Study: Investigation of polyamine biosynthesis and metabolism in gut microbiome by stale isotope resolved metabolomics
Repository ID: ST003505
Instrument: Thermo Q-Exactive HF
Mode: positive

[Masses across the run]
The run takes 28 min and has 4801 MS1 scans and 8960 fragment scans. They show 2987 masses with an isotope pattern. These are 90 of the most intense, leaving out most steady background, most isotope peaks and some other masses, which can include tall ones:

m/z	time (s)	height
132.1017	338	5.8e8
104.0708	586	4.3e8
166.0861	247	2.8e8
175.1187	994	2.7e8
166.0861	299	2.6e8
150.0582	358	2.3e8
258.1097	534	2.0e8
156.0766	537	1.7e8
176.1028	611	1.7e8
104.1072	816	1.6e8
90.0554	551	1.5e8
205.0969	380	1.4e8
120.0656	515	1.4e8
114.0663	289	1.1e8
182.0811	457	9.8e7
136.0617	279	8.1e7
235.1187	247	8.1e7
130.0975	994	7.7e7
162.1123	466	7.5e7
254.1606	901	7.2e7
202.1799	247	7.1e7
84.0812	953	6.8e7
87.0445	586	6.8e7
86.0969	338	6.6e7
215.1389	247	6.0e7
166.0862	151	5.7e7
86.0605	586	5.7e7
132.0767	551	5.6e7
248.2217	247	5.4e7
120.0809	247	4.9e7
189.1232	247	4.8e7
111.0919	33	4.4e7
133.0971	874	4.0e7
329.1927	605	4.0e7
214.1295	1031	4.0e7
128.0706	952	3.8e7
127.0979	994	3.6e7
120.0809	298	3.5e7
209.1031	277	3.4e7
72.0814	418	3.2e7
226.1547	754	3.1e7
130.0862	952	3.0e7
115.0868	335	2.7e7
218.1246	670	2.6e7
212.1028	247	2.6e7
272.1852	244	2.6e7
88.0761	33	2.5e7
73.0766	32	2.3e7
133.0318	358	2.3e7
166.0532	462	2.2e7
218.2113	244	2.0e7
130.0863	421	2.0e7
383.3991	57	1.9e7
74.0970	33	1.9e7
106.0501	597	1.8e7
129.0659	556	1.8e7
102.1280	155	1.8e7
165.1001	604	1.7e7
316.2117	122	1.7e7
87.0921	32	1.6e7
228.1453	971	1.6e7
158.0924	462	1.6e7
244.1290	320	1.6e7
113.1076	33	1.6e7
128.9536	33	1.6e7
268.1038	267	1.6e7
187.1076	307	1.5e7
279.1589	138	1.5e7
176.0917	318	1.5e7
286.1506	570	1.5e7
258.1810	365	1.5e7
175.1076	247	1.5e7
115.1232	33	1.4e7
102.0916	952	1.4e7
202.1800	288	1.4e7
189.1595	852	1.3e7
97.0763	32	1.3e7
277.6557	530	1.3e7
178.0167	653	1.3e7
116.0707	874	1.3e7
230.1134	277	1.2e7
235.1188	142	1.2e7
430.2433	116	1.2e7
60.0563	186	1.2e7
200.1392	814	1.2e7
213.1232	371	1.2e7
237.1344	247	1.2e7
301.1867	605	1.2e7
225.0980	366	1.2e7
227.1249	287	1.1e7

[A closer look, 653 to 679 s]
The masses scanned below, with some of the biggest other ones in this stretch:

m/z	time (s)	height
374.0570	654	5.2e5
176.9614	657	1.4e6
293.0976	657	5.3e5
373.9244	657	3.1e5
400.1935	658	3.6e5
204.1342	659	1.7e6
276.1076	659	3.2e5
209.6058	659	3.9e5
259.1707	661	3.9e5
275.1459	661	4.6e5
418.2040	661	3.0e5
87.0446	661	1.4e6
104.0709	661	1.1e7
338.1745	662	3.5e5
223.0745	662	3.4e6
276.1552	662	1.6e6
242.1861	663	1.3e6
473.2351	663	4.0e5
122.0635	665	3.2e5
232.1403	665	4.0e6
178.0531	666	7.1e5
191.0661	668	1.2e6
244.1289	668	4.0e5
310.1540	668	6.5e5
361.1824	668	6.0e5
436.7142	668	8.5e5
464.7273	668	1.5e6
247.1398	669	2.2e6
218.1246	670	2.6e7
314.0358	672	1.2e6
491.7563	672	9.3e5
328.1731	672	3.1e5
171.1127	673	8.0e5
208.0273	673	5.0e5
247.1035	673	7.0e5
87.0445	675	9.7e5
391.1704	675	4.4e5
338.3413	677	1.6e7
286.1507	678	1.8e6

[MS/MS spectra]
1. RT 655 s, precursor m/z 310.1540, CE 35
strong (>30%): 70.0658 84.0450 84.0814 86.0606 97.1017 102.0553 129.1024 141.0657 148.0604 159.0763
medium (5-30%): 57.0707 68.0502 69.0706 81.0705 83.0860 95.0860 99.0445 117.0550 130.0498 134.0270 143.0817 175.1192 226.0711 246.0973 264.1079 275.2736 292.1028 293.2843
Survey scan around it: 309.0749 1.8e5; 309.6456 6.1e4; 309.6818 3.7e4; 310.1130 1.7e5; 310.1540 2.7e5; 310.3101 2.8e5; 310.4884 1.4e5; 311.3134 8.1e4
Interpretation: Small ions: 159.0763 C6H11N2O3+, 143.0817 C6H11N2O2+, 141.0657 C6H9N2O2+, 130.0498 C5H8NO3+, 129.1024 C6H13N2O+, 117.0550 C5H9O3+, 102.0553 C4H8NO2+, 99.0445 C5H7O2+, 97.1017 C7H13+, 95.0860 C7H11+, 86.0606 C4H8NO+, 84.0814 C5H10N+, 84.0450 C4H6NO+, 83.0860 C6H11+, 81.0705 C6H9+, 70.0658 C4H8N+, 69.0706 C5H9+. The spectrum may be mixed.

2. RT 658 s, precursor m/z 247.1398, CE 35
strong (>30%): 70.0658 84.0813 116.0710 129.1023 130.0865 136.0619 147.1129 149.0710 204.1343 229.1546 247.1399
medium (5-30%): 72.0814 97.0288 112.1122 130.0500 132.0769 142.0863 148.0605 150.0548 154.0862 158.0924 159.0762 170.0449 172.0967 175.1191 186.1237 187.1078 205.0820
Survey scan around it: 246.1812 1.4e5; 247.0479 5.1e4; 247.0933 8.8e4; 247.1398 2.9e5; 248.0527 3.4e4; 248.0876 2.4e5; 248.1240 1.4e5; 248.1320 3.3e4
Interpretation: Ion C9H19N4O4+, likely [M+H]+ of C9H18N4O4; structure open. Likely class: Carboxylic acids and derivatives.
Peak formulas, by exact mass:
70.0658 C4H8N+
72.0814 C4H10N+
84.0813 C5H10N+
97.0288 C5H5O2+
112.1122 C7H14N+
116.0710 C5H10NO2+
129.1023 C6H13N2O+
130.0500 C5H8NO3+
130.0865 C6H12NO2+
132.0769 C4H10N3O2+
142.0863 C7H12NO2+
147.1129 C6H15N2O2+
148.0605 C5H10NO4+ loss of C4H9N3
149.0710 C8H9N2O+
150.0548 C8H8NO2+
154.0862 C8H12NO2+ loss of CH7N3O2
158.0924 C6H12N3O2+ loss of C3H7NO2
159.0762 C6H11N2O3+ loss of C3H8N2O
172.0967 C8H14NO3+ loss of CH5N3O
175.1191 C6H15N4O2+ loss of C3H4O2
186.1237 C8H16N3O2+ loss of CH3NO2
187.1078 C8H15N2O3+ loss of CH4N2O
204.1343 C8H18N3O3+ loss of HNCO
247.1399 C9H19N4O4+ precursor

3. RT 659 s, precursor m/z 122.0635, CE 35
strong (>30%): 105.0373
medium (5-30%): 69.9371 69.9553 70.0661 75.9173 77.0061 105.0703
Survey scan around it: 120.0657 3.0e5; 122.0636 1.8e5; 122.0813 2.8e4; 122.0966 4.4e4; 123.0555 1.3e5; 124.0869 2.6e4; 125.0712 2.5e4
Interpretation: Tentative composition C4H12NOS+.
Ranked candidates for C4H11NOS [M+H]+:
2-(2-aminoethylsulfanyl)ethanol, NCCSCCO (0.12)
other (0.88)
Peak formulas, by exact mass:
70.0661 C4H8N+
77.0061 C2H5OS+ loss of C2H7N
105.0373 C4H9OS+ loss of NH3

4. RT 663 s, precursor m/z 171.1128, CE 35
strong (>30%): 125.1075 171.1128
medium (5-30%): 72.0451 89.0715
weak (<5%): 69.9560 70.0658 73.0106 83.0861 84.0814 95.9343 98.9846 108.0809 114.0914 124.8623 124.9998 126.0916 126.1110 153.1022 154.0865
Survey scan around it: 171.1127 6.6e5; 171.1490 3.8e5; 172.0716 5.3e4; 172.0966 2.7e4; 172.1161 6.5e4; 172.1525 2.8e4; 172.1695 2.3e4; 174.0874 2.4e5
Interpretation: Composition C8H15N2O2+; not identified further. Likely class: Carboxylic acids and derivatives.
Peak formulas, by exact mass:
72.0451 C3H6NO+ loss of C5H9NO
89.0715 C3H9N2O+ loss of C5H6O
125.1075 C7H13N2+ loss of CH2O2
153.1022 C8H13N2O+ loss of H2O
171.1128 C8H15N2O2+ precursor

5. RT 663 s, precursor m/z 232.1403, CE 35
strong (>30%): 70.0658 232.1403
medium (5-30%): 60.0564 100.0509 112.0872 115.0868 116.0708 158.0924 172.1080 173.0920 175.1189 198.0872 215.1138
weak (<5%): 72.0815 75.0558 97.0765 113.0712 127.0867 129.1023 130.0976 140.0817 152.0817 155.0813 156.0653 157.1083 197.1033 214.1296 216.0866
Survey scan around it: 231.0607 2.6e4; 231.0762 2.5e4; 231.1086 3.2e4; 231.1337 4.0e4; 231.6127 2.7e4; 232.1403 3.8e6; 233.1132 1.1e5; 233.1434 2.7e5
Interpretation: Composition C8H18N5O3+; not identified further. Likely class: Carboxylic acids and derivatives.
Peak formulas, by exact mass:
70.0658 C4H8N+
72.0815 C4H10N+
75.0558 C2H7N2O+
97.0765 C5H9N2+
100.0509 C3H6N3O+
112.0872 C5H10N3+
113.0712 C5H9N2O+
115.0868 C5H11N2O+
116.0708 C5H10NO2+
127.0867 C6H11N2O+
129.1023 C6H13N2O+
140.0817 C6H10N3O+ loss of C2H8N2O2
152.0817 C7H10N3O+
155.0813 C7H11N2O2+ loss of CH7N3O
157.1083 C6H13N4O+ loss of C2H5NO2
158.0924 C6H12N3O2+ loss of C2H6N2O
172.1080 C7H14N3O2+ loss of CH4N2O
173.0920 C7H13N2O3+ loss of CH5N3
175.1189 C6H15N4O2+ loss of C2H3NO
197.1033 C8H13N4O2+ loss of H2O + NH3
214.1296 C8H16N5O2+ loss of H2O
215.1138 C8H15N4O3+ loss of NH3
232.1403 C8H18N5O3+ precursor

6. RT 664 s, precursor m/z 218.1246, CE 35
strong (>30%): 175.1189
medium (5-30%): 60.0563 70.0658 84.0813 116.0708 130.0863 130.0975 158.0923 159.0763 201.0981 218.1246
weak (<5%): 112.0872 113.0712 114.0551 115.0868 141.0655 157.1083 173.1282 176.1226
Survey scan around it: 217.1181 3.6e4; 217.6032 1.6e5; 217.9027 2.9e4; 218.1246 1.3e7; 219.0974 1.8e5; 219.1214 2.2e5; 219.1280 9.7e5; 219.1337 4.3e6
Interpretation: Ion C7H16N5O3+, likely [M+H]+ of C7H15N5O3; structure open.
Ranked candidates for C7H15N5O3 [M+H]+:
NC(=O)NC(CCCN=C(N)N)C(=O)O (0.49)
other (0.51)
Peak formulas, by exact mass:
70.0658 C4H8N+
84.0813 C5H10N+
116.0708 C5H10NO2+
130.0975 C5H12N3O+ loss of C2H4N2O2
158.0923 C6H12N3O2+ loss of CH4N2O
159.0763 C6H11N2O3+ loss of CH5N3
175.1189 C6H15N4O2+ loss of HNCO
201.0981 C7H13N4O3+ loss of NH3
218.1246 C7H16N5O3+ precursor

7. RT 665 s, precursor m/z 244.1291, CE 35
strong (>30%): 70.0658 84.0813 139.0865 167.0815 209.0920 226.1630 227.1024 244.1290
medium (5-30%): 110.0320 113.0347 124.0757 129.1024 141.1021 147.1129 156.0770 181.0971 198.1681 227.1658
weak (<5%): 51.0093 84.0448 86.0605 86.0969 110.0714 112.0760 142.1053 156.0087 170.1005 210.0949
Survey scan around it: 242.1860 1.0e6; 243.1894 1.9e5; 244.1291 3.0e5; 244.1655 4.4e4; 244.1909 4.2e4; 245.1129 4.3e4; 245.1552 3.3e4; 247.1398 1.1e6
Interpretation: Tentative composition C10H18N3O4+.
Peak formulas, by exact mass:
70.0658 C4H8N+
84.0448 C4H6NO+
84.0813 C5H10N+
86.0605 C4H8NO+
112.0760 C6H10NO+
113.0347 C4H5N2O2+
124.0757 C7H10NO+
129.1024 C6H13N2O+
139.0865 C7H11N2O+
141.1021 C7H13N2O+
147.1129 C6H15N2O2+ loss of C4H3NO2
156.0770 C6H10N3O2+ loss of C4H8O2
167.0815 C8H11N2O2+ loss of C2H7NO2
181.0971 C9H13N2O2+ loss of CH5NO2
209.0920 C10H13N2O3+ loss of H2O + NH3
227.1024 C10H15N2O4+ loss of NH3
244.1290 C10H18N3O4+ precursor

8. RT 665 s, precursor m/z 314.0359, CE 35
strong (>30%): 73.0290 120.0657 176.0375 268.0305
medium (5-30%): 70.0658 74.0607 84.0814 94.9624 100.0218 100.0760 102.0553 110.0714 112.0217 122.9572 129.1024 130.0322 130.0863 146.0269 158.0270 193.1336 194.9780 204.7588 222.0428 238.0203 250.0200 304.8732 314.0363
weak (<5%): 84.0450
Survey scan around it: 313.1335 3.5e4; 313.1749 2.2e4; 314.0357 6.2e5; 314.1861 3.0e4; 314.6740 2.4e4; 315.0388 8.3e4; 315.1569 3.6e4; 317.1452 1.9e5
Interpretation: Ion C9H16NO7S2+, likely [M+H]+ of C9H15NO7S2; structure open. Likely class: Carboxylic acids and derivatives.
Ranked candidates for C9H15NO7S2 [M+H]+:
CC(O)C(NC(CSSCC(=O)O)C(=O)O)C(=O)O (in silico) (0.09)
O=C(O)CSSCC(NC(CCO)C(=O)O)C(=O)O (in silico) (0.05)
other (0.86)
Peak formulas, by exact mass:
70.0658 C4H8N+
73.0290 C3H5O2+
74.0607 C3H8NO+
84.0450 C4H6NO+
84.0814 C5H10N+
94.9624 CH3OS2+
100.0218 C4H6NS+
100.0760 C5H10NO+
102.0553 C4H8NO2+
112.0217 C5H6NS+
120.0657 C4H10NO3+
122.9572 C2H3O2S2+
130.0322 C5H8NOS+
130.0863 C6H12NO2+
146.0269 C5H8NO2S+
158.0270 C6H8NO2S+
176.0375 C6H10NO3S+
194.9780 C5H7O4S2+
222.0428 C7H12NO5S+ loss of C2H4O2S
238.0203 C7H12NO4S2+ loss of C2H4O3
250.0200 C8H12NO4S2+ loss of CH2O2 + H2O
268.0305 C8H14NO5S2+ loss of CH2O2
314.0363 C9H16NO7S2+ precursor

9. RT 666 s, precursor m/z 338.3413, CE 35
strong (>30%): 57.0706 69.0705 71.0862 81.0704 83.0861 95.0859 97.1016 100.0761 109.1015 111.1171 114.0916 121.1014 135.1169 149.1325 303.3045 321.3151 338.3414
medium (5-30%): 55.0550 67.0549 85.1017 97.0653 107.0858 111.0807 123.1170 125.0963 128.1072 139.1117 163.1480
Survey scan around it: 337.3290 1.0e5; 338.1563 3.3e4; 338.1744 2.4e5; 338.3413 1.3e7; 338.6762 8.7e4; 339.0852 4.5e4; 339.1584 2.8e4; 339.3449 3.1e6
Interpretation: Composition C22H44NO+; not identified further. Likely class: Fatty Acyls.
Peak formulas, by exact mass:
55.0550 C4H7+
57.0706 C4H9+
67.0549 C5H7+
69.0705 C5H9+
71.0862 C5H11+
81.0704 C6H9+
83.0861 C6H11+
85.1017 C6H13+
95.0859 C7H11+
97.0653 C6H9O+
97.1016 C7H13+
100.0761 C5H10NO+
107.0858 C8H11+
109.1015 C8H13+
111.0807 C7H11O+
111.1171 C8H15+
114.0916 C6H12NO+
121.1014 C9H13+
123.1170 C9H15+
125.0963 C8H13O+
128.1072 C7H14NO+
135.1169 C10H15+
139.1117 C9H15O+
149.1325 C11H17+
163.1480 C12H19+
303.3045 C22H39+ loss of H2O + NH3
321.3151 C22H41O+ loss of NH3
338.3414 C22H44NO+ precursor

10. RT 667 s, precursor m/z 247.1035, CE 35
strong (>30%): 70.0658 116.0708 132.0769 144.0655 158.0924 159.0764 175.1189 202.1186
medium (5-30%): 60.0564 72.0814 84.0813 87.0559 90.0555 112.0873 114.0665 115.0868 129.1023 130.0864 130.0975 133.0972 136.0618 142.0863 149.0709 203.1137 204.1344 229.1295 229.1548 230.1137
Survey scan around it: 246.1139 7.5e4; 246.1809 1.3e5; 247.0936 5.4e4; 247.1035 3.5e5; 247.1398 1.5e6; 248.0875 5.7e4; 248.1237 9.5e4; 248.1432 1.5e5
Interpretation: Ion C8H15N4O5+, likely [M+H]+ of C8H14N4O5; structure open.
Peak formulas, by exact mass:
70.0658 C4H8N+
72.0814 C4H10N+
84.0813 C5H10N+
87.0559 C3H7N2O+
90.0555 C3H8NO2+
112.0873 C5H10N3+
114.0665 C4H8N3O+
115.0868 C5H11N2O+
116.0708 C5H10NO2+
129.1023 C6H13N2O+
130.0864 C6H12NO2+
130.0975 C5H12N3O+
132.0769 C4H10N3O2+
133.0972 C5H13N2O2+
142.0863 C7H12NO2+
144.0655 C6H10NO3+
158.0924 C6H12N3O2+ loss of C2H3NO3
159.0764 C6H11N2O3+ loss of C2H4N2O2
175.1189 C6H15N4O2+ loss of C2O3
203.1137 C7H15N4O3+ loss of CO2

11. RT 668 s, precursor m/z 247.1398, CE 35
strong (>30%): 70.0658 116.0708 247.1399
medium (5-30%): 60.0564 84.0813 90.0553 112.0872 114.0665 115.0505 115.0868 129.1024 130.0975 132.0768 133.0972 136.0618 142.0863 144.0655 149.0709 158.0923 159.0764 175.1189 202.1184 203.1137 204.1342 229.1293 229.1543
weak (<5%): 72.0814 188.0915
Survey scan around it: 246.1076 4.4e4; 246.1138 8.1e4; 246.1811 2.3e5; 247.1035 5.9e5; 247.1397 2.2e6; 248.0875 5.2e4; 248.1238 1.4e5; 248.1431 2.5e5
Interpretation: Ion C9H19N4O4+, likely [M+H]+ of C9H18N4O4; structure open. Likely class: Carboxylic acids and derivatives.
Peak formulas, by exact mass:
70.0658 C4H8N+
72.0814 C4H10N+
84.0813 C5H10N+
90.0553 C3H8NO2+
112.0872 C5H10N3+
114.0665 C4H8N3O+
115.0505 C4H7N2O2+
115.0868 C5H11N2O+
116.0708 C5H10NO2+
129.1024 C6H13N2O+
130.0975 C5H12N3O+
132.0768 C4H10N3O2+
133.0972 C5H13N2O2+
142.0863 C7H12NO2+
144.0655 C6H10NO3+
149.0709 C8H9N2O+
158.0923 C6H12N3O2+ loss of C3H7NO2
159.0764 C6H11N2O3+ loss of C3H8N2O
175.1189 C6H15N4O2+ loss of C3H4O2
188.0915 C8H14NO4+ loss of CH5N3
202.1184 C8H16N3O3+ loss of CH3NO
203.1137 C7H15N4O3+ loss of C2H4O
204.1342 C8H18N3O3+ loss of HNCO
229.1293 C9H17N4O3+ loss of H2O
247.1399 C9H19N4O4+ precursor

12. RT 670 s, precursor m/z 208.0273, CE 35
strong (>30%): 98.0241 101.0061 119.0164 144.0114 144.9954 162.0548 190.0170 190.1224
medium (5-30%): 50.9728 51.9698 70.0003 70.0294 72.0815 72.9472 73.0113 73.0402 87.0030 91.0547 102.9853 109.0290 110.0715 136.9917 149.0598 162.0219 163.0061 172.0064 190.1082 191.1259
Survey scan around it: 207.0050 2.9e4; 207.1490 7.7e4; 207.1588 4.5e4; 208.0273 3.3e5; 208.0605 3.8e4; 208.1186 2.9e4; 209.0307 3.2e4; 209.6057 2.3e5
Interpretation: Ion C6H10NO5S+, likely [M+H]+ of C6H9NO5S; structure open.
Peak formulas, by exact mass:
70.0294 C3H4NO+
72.0815 C4H10N+
73.0113 C3H5S+
98.0241 C4H4NO2+
101.0061 C4H5OS+
102.9853 C3H3O2S+
109.0290 C6H5O2+
119.0164 C4H7O2S+ loss of C2H3NO3
144.0114 C5H6NO2S+ loss of CH2O2 + H2O
144.9954 C5H5O3S+ loss of CH5NO2
162.0219 C5H8NO3S+ loss of CH2O2
163.0061 C5H7O4S+ loss of CH3NO
172.0064 C6H6NO3S+ loss of 2 H2O
190.0170 C6H8NO4S+ loss of H2O

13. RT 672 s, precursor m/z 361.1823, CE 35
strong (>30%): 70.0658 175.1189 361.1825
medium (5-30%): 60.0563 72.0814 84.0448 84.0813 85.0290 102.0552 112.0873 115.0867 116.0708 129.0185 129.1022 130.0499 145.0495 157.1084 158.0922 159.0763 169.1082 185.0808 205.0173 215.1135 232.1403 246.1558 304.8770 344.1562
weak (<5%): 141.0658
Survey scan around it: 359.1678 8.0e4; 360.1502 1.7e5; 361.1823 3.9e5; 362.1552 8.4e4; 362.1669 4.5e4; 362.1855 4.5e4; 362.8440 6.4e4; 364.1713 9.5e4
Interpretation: Ion C13H25N6O6+, likely [M+H]+ of C13H24N6O6; structure open.
Peak formulas, by exact mass:
70.0658 C4H8N+
72.0814 C4H10N+
84.0448 C4H6NO+
84.0813 C5H10N+
85.0290 C4H5O2+
102.0552 C4H8NO2+
112.0873 C5H10N3+
115.0867 C5H11N2O+
116.0708 C5H10NO2+
129.0185 C5H5O4+
129.1022 C6H13N2O+
130.0499 C5H8NO3+
141.0658 C6H9N2O2+
145.0495 C6H9O4+
157.1084 C6H13N4O+
158.0922 C6H12N3O2+
159.0763 C6H11N2O3+
169.1082 C7H13N4O+
175.1189 C6H15N4O2+
185.0808 C9H13O4+
215.1135 C8H15N4O3+
232.1403 C8H18N5O3+
246.1558 C9H20N5O3+
344.1562 C13H22N5O6+ loss of NH3
361.1825 C13H25N6O6+ precursor

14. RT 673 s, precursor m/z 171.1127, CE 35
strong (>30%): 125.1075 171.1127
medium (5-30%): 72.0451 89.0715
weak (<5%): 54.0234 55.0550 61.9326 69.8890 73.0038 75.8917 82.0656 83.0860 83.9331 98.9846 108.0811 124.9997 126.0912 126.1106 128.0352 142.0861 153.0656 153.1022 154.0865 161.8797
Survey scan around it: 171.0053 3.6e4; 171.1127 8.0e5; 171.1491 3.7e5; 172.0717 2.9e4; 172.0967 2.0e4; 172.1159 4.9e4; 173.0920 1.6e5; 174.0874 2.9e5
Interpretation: Ion C8H15N2O2+, likely [M+H]+ of C8H14N2O2; structure open.
Peak formulas, by exact mass:
72.0451 C3H6NO+ loss of C5H9NO
83.0860 C6H11+ loss of C2H4N2O2
89.0715 C3H9N2O+ loss of C5H6O
125.1075 C7H13N2+ loss of CH2O2
154.0865 C8H12NO2+ loss of NH3
171.1127 C8H15N2O2+ precursor

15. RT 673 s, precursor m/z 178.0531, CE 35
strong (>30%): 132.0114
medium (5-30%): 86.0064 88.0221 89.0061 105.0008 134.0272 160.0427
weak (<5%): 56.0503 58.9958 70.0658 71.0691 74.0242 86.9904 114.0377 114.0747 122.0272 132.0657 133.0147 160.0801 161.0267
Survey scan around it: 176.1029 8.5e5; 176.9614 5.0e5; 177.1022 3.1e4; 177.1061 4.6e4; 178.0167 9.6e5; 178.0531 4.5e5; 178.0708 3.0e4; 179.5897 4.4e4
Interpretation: Ion C6H12NO3S+, likely [M+H]+ of C6H11NO3S; structure open. Likely class: Carboxylic acids and derivatives.
Ranked candidates for C6H11NO3S [M+H]+:
2-(2-hydroxyethyl)-1,3-thiazolidine-4-carboxylic acid, O=C(O)C1CSC(CCO)N1 (0.41)
S-(propanal-3-yl)-cysteine, NC(CSCCC=O)C(=O)O (0.26)
other (0.33)
Peak formulas, by exact mass:
86.0064 C3H4NS+ loss of C3H8O3
88.0221 C3H6NS+ loss of C3H6O3
89.0061 C3H5OS+ loss of C3H7NO2
105.0008 C3H5O2S+ loss of C3H7NO
132.0114 C4H6NO2S+ loss of C2H6O
134.0272 C4H8NO2S+ loss of C2H4O
160.0427 C6H10NO2S+ loss of H2O

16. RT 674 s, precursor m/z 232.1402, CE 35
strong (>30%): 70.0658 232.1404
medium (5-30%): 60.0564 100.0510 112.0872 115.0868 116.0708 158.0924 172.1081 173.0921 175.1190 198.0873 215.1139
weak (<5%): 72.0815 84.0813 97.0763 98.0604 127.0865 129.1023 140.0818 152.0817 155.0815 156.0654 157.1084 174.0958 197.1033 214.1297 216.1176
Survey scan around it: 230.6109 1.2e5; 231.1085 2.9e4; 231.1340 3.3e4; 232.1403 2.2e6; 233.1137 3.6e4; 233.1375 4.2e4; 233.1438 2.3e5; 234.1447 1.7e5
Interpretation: Composition C8H18N5O3+; not identified further. Likely class: Carboxylic acids and derivatives.
Peak formulas, by exact mass:
70.0658 C4H8N+
84.0813 C5H10N+
97.0763 C5H9N2+
100.0510 C3H6N3O+
112.0872 C5H10N3+
115.0868 C5H11N2O+
116.0708 C5H10NO2+
127.0865 C6H11N2O+
129.1023 C6H13N2O+
152.0817 C7H10N3O+
155.0815 C7H11N2O2+ loss of CH7N3O
157.1084 C6H13N4O+ loss of C2H5NO2
158.0924 C6H12N3O2+ loss of C2H6N2O
172.1081 C7H14N3O2+ loss of CH4N2O
173.0921 C7H13N2O3+ loss of CH5N3
175.1190 C6H15N4O2+ loss of C2H3NO
197.1033 C8H13N4O2+ loss of H2O + NH3
214.1297 C8H16N5O2+ loss of H2O
215.1139 C8H15N4O3+ loss of NH3
232.1404 C8H18N5O3+ precursor

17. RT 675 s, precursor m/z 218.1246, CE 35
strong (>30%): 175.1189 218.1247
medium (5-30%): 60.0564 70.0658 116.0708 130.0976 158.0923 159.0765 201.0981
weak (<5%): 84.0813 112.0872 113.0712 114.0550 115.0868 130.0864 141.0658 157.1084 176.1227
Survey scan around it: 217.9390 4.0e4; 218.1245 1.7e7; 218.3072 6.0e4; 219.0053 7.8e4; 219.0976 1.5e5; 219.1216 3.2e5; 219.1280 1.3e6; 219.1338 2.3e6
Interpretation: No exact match. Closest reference: Valylarginine, CC(C)C(N)C(=O)NC(CCCN=C(N)N)C(=O)O ([M+H]+ 274.1874), shifted by -56.0626 (-C4H8). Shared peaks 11, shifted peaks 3. Formula C7H15N5O3, [M+H]+. Treat the relationship as a lead only.
Peak formulas, by exact mass:
70.0658 C4H8N+
84.0813 C5H10N+
112.0872 C5H10N3+
113.0712 C5H9N2O+
115.0868 C5H11N2O+
116.0708 C5H10NO2+
130.0976 C5H12N3O+ loss of C2H4N2O2
141.0658 C6H9N2O2+ loss of CH7N3O
157.1084 C6H13N4O+ loss of CH3NO2
158.0923 C6H12N3O2+ loss of CH4N2O
159.0765 C6H11N2O3+ loss of CH5N3
175.1189 C6H15N4O2+ loss of HNCO
201.0981 C7H13N4O3+ loss of NH3
218.1247 C7H16N5O3+ precursor

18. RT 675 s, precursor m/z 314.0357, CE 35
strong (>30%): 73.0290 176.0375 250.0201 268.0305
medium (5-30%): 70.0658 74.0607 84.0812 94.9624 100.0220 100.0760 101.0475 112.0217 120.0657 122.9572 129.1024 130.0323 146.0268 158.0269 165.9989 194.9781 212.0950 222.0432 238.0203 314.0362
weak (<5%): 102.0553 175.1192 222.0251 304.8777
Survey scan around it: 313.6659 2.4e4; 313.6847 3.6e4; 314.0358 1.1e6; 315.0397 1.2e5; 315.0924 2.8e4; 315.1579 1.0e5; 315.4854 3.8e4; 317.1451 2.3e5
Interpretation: Ion C9H16NO7S2+, likely [M+H]+ of C9H15NO7S2; structure open. Likely class: Carboxylic acids and derivatives.
Ranked candidates for C9H15NO7S2 [M+H]+:
CC(O)C(NC(CSSCC(=O)O)C(=O)O)C(=O)O (in silico) (0.09)
O=C(O)CSSCC(NC(CCO)C(=O)O)C(=O)O (in silico) (0.05)
other (0.86)
Peak formulas, by exact mass:
70.0658 C4H8N+
73.0290 C3H5O2+
74.0607 C3H8NO+
84.0812 C5H10N+
94.9624 CH3OS2+
100.0220 C4H6NS+
100.0760 C5H10NO+
102.0553 C4H8NO2+
112.0217 C5H6NS+
120.0657 C4H10NO3+
122.9572 C2H3O2S2+
130.0323 C5H8NOS+
146.0268 C5H8NO2S+
158.0269 C6H8NO2S+
176.0375 C6H10NO3S+
194.9781 C5H7O4S2+
222.0251 C7H12NO3S2+ loss of C2H4O4
222.0432 C7H12NO5S+ loss of C2H4O2S
238.0203 C7H12NO4S2+ loss of C2H4O3
250.0201 C8H12NO4S2+ loss of CH2O2 + H2O
268.0305 C8H14NO5S2+ loss of CH2O2
314.0362 C9H16NO7S2+ precursor

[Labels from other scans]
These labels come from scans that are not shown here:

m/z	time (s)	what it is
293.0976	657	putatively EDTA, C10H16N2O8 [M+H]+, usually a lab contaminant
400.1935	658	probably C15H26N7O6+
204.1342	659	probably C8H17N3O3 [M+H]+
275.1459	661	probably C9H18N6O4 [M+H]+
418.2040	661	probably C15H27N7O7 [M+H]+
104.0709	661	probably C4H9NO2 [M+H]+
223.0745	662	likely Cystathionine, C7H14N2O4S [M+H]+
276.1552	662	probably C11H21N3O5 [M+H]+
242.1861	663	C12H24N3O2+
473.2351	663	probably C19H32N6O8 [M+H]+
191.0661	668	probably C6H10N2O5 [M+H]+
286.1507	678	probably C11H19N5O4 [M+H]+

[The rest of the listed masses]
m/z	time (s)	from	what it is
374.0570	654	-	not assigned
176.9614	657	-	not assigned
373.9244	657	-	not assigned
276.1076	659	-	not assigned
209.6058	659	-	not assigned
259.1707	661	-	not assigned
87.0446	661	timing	probably [M+H-NH3]+ of the molecule that gives 104.0709 (C4H9NO2)
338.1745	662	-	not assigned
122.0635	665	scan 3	tentatively C4H12NOS+
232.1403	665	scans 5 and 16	C8H18N5O3+
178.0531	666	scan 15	probably C6H11NO3S [M+H]+
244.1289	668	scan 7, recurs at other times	tentatively C10H18N3O4+ (perhaps background, or a peak's tail)
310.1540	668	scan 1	not assigned
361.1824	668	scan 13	probably C13H24N6O6 [M+H]+
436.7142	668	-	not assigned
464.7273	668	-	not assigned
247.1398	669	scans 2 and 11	probably C9H18N4O4 [M+H]+
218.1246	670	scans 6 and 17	probably C7H15N5O3 [M+H]+
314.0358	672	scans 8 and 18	probably C9H15NO7S2 [M+H]+
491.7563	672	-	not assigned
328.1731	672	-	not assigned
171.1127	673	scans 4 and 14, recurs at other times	probably C8H14N2O2 [M+H]+ (perhaps background, or a peak's tail)
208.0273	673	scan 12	probably C6H9NO5S [M+H]+
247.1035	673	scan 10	probably C8H14N4O5 [M+H]+
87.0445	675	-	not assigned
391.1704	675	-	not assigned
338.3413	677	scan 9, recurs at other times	C22H44NO+ (perhaps background, or a peak's tail)

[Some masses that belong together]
- At 661 s, 2 masses probably come from one molecule, C4H9NO2: 104.0709 [M+H]+ and 87.0446 [M+H-NH3]+.